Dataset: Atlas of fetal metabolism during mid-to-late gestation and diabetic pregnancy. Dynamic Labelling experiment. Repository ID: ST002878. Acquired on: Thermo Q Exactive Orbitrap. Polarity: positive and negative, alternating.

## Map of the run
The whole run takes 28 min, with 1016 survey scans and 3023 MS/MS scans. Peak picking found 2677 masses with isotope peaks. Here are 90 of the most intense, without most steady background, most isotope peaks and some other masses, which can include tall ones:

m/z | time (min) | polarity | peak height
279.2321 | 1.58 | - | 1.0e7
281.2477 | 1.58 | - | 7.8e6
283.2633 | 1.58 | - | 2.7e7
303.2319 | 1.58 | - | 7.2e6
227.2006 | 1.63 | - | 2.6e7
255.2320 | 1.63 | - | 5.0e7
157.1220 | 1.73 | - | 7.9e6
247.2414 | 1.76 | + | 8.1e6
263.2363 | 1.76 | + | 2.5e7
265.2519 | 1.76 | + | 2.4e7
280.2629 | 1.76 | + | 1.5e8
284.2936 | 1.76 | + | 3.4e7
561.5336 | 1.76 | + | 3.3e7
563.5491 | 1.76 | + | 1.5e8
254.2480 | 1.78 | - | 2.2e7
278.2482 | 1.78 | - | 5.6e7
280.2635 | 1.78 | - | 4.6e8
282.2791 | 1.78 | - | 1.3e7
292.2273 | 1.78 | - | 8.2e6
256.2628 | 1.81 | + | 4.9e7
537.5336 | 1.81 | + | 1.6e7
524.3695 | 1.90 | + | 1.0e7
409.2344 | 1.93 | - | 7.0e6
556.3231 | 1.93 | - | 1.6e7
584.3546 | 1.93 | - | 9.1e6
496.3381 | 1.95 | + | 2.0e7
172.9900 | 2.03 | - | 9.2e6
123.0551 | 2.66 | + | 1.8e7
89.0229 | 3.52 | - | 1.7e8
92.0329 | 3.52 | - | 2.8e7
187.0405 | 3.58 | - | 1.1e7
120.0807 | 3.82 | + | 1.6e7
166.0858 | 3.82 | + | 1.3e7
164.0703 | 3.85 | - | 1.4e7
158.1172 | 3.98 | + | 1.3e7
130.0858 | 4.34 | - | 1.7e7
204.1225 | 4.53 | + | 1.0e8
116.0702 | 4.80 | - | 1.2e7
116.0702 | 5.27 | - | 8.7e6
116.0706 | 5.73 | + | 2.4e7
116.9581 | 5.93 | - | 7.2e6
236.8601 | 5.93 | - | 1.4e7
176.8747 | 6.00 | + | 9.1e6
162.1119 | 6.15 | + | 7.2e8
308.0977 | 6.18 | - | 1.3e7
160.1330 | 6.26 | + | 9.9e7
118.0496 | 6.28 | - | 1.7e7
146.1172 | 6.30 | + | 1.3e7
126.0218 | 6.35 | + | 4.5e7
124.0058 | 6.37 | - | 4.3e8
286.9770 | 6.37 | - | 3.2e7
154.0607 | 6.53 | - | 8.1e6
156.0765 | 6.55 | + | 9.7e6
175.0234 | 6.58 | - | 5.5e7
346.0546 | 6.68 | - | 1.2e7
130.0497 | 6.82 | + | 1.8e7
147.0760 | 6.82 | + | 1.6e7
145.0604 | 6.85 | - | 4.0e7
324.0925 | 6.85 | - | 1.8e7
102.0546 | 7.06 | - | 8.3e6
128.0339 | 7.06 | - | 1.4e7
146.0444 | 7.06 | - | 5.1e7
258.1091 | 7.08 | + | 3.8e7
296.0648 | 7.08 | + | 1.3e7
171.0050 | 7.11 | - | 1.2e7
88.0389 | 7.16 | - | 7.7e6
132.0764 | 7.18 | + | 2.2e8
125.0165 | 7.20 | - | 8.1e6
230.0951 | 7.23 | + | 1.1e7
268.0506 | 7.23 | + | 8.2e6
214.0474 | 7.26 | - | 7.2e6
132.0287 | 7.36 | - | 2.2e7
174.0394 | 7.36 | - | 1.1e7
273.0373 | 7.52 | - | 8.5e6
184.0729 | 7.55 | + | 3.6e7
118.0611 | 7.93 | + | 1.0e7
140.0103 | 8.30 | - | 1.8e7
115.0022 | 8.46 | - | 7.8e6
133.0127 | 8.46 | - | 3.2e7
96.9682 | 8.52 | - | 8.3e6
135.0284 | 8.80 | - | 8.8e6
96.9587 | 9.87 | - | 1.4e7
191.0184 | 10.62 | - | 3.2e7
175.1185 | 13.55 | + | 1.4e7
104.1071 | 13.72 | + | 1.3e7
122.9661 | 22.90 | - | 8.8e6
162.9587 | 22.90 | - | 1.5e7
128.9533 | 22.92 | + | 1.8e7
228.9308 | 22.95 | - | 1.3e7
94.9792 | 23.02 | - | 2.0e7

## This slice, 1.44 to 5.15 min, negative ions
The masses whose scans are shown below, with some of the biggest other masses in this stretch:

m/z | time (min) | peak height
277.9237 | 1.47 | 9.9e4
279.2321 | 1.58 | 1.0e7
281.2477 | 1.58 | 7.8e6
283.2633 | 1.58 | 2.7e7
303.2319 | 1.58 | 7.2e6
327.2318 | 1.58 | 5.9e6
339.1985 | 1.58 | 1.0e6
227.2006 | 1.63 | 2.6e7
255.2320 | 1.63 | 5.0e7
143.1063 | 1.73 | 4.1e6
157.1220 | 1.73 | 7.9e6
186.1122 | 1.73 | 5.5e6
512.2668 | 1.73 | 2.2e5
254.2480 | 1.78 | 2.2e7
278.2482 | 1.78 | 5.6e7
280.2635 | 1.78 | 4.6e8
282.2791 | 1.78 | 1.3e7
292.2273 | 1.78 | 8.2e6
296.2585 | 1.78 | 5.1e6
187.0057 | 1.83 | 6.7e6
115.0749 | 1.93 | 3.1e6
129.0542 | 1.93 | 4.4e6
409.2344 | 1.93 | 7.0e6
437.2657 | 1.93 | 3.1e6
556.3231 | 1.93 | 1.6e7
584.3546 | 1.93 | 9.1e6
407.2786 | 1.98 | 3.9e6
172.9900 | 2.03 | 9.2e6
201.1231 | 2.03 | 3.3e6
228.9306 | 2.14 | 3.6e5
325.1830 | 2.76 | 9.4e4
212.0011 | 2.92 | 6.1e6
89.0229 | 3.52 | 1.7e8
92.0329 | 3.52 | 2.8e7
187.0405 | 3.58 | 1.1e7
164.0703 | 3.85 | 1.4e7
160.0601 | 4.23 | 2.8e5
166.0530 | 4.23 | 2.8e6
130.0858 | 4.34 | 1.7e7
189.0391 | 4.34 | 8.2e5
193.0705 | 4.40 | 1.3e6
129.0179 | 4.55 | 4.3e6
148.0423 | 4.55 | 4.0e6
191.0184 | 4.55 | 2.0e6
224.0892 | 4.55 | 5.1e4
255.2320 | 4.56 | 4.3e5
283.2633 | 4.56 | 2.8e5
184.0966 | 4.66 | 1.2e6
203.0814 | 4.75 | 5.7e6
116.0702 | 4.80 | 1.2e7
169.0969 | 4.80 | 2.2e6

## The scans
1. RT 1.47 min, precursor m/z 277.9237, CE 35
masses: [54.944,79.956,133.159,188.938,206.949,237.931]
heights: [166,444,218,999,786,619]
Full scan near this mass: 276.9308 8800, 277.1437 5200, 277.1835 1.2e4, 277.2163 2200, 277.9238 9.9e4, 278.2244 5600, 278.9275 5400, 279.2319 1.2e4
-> Reads as inorganic or metal-containing ion.

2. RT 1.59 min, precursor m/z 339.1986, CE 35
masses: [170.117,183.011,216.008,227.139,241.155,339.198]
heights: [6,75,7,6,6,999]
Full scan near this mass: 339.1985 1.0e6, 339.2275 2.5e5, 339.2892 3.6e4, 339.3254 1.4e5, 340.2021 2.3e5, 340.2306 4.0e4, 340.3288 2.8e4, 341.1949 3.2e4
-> Ion formula probably C19H31O3S-.

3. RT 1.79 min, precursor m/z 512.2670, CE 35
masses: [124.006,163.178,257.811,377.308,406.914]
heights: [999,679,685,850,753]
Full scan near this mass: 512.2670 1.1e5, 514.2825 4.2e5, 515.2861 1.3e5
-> Ion formula probably C26H42NO7S-. Much of the strong signal is not assigned to this ion.

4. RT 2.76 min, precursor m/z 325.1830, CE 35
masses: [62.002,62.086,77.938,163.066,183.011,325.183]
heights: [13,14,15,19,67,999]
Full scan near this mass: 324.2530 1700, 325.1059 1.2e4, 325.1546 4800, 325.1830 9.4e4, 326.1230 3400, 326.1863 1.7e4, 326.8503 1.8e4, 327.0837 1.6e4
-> Ion formula probably C18H29O3S-.

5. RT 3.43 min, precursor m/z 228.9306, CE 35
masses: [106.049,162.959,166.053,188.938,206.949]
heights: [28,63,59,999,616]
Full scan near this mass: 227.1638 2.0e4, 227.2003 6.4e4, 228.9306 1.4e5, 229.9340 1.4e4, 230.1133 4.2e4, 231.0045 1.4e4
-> Reads as inorganic or metal-containing ion.

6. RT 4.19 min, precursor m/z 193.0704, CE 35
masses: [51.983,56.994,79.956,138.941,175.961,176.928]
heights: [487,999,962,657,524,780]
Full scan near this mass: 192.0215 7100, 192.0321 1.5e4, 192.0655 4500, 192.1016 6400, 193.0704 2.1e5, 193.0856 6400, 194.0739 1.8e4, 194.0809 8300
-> The ion is C7H13O6-. A better scan would help confirm this. Much of the strong signal is not assigned to this ion.

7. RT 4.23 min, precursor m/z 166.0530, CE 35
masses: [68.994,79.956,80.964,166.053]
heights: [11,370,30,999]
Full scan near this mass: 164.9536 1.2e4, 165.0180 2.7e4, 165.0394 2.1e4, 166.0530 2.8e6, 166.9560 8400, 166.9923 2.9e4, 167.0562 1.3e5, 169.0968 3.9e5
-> Reads as inorganic or metal-containing ion. A better scan would help confirm this.

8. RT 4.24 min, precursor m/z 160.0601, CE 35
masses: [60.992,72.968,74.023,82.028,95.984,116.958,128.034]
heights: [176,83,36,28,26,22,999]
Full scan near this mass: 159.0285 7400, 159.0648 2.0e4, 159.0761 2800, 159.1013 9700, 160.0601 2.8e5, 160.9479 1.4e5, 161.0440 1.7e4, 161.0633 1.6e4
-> The ion is C6H10NO4-. A better scan would help confirm this.

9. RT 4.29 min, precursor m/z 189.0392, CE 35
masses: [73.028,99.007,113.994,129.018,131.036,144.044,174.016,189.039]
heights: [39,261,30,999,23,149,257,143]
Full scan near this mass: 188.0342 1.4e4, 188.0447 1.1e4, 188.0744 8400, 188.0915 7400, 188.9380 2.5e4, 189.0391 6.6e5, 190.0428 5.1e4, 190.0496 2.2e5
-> Ion formula probably C7H9O6-. A better scan would help confirm this. Much of the strong signal is not assigned to this ion.

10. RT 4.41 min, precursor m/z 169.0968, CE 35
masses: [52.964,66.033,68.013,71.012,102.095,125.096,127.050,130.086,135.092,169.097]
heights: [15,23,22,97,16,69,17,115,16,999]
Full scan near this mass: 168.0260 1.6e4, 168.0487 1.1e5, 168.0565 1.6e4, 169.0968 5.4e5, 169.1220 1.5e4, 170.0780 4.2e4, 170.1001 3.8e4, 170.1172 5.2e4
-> Ion formula probably C8H13N2O2-. The call may need more than this one scan.

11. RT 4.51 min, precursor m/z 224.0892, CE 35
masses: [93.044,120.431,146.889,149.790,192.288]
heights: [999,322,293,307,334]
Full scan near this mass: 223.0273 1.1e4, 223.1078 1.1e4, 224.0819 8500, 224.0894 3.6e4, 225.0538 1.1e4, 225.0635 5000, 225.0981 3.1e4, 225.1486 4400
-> Ion formula probably C9H15NNaO4-. This ion alone may not settle the call. Much of the strong signal is not assigned to this ion.

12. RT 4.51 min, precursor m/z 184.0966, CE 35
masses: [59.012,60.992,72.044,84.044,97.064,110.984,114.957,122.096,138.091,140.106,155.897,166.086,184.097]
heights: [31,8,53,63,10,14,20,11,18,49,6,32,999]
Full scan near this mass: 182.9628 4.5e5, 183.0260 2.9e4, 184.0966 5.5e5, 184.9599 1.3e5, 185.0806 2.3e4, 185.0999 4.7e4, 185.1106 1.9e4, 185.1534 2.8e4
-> Precursor loses H2O to 166.086, CH2O2 to 138.091. Formula: undetermined. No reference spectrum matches.

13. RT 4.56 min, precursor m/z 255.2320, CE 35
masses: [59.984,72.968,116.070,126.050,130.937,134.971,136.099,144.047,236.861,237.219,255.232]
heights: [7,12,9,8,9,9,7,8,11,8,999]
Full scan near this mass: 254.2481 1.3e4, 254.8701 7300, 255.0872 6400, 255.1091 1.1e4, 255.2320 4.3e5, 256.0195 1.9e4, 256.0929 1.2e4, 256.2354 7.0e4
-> Ion formula probably C16H31O2-.

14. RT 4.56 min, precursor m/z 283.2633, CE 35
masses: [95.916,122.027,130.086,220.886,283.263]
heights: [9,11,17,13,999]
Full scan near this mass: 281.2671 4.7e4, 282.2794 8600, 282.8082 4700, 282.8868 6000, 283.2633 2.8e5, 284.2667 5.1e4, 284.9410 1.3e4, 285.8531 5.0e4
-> The ion is C18H35O2-.

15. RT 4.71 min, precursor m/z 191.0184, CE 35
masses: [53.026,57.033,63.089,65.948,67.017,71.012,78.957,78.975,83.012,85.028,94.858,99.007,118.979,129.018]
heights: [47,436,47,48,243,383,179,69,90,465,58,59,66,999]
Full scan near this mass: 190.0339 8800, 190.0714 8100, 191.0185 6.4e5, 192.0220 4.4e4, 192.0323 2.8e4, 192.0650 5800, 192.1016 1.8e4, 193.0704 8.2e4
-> Likely formula C6H8O7 ([M-H]-, ion C6H7O7-).

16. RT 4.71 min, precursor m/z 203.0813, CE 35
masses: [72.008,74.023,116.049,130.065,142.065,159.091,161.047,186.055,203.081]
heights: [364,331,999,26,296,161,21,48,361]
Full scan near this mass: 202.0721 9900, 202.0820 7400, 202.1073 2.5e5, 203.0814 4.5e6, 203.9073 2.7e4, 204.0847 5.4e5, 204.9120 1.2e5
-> Ion formula probably C11H11N2O2-. The call may need more than this one scan. Much of the strong signal is not assigned to this ion.

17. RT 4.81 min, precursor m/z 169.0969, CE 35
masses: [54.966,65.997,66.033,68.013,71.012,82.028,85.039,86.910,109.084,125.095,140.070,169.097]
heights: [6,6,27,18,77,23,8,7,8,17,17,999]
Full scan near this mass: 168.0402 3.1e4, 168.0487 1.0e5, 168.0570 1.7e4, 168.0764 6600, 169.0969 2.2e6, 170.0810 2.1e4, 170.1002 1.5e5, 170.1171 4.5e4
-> Ion formula probably C8H13N2O2-. The call may need more than this one scan.

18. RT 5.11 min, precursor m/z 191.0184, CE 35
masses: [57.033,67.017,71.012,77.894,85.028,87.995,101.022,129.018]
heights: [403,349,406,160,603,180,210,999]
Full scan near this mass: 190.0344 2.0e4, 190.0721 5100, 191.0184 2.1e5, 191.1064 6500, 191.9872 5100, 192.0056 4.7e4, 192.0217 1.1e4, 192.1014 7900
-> The ion is C6H7O7-. Much of the strong signal is not assigned to this ion.

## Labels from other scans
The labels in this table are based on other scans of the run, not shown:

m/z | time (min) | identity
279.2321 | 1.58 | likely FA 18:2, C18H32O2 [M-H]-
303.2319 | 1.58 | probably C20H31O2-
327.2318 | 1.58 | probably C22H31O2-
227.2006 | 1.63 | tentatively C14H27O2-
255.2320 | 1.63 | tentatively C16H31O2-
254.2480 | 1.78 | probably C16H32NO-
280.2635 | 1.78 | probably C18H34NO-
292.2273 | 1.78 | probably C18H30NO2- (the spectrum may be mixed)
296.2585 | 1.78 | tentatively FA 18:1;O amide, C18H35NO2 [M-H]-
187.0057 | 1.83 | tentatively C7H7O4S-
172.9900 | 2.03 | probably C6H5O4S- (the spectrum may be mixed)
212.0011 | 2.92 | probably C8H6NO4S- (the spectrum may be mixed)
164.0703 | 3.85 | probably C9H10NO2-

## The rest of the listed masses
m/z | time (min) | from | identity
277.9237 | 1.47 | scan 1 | probably an inorganic or metal-containing ion
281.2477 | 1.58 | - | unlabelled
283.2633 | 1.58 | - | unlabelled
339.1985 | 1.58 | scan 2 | tentatively C19H31O3S-
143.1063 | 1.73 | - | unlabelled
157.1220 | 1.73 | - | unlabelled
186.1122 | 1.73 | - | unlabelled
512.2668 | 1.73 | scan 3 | tentatively C26H42NO7S- (the spectrum may be mixed)
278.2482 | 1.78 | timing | probably [M-H-H2O]- of the molecule that gives 296.2585 (tentatively FA 18:1;O amide)
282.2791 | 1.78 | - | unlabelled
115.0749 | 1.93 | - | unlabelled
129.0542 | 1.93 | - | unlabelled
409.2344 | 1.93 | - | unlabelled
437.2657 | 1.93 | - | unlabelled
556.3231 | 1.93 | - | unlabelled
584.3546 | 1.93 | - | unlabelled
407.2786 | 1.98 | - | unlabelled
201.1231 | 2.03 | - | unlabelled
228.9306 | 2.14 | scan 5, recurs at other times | probably an inorganic or metal-containing ion (perhaps background, or a peak's tail)
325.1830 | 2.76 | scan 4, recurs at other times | tentatively C18H29O3S- (perhaps background, or a peak's tail)
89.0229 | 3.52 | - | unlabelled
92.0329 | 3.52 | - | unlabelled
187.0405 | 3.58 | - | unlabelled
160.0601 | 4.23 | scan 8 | probably C6H10NO4-
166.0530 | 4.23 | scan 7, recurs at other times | probably an inorganic or metal-containing ion (perhaps background, or a peak's tail)
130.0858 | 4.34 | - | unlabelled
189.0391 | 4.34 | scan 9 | tentatively C7H9O6- (the spectrum may be mixed)
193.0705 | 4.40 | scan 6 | probably C7H13O6- (the spectrum may be mixed)
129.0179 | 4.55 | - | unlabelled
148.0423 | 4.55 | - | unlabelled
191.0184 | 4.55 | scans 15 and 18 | probably C6H8O7 [M-H]-
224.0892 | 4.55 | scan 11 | tentatively C9H15NNaO4- (the spectrum may be mixed)
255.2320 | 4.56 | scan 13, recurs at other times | tentatively C16H31O2- (perhaps background, or a peak's tail)
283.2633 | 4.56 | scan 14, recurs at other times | probably C18H35O2- (perhaps background, or a peak's tail)
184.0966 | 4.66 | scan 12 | unlabelled
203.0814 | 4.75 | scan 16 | tentatively C11H11N2O2- (the spectrum may be mixed)
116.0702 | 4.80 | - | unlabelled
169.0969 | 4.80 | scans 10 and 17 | tentatively C8H13N2O2-

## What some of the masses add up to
- At 1.78 min, 2 masses probably come from one molecule, tentatively FA 18:1;O amide (C18H35NO2): 296.2585 [M-H]- and 278.2482 [M-H-H2O]-.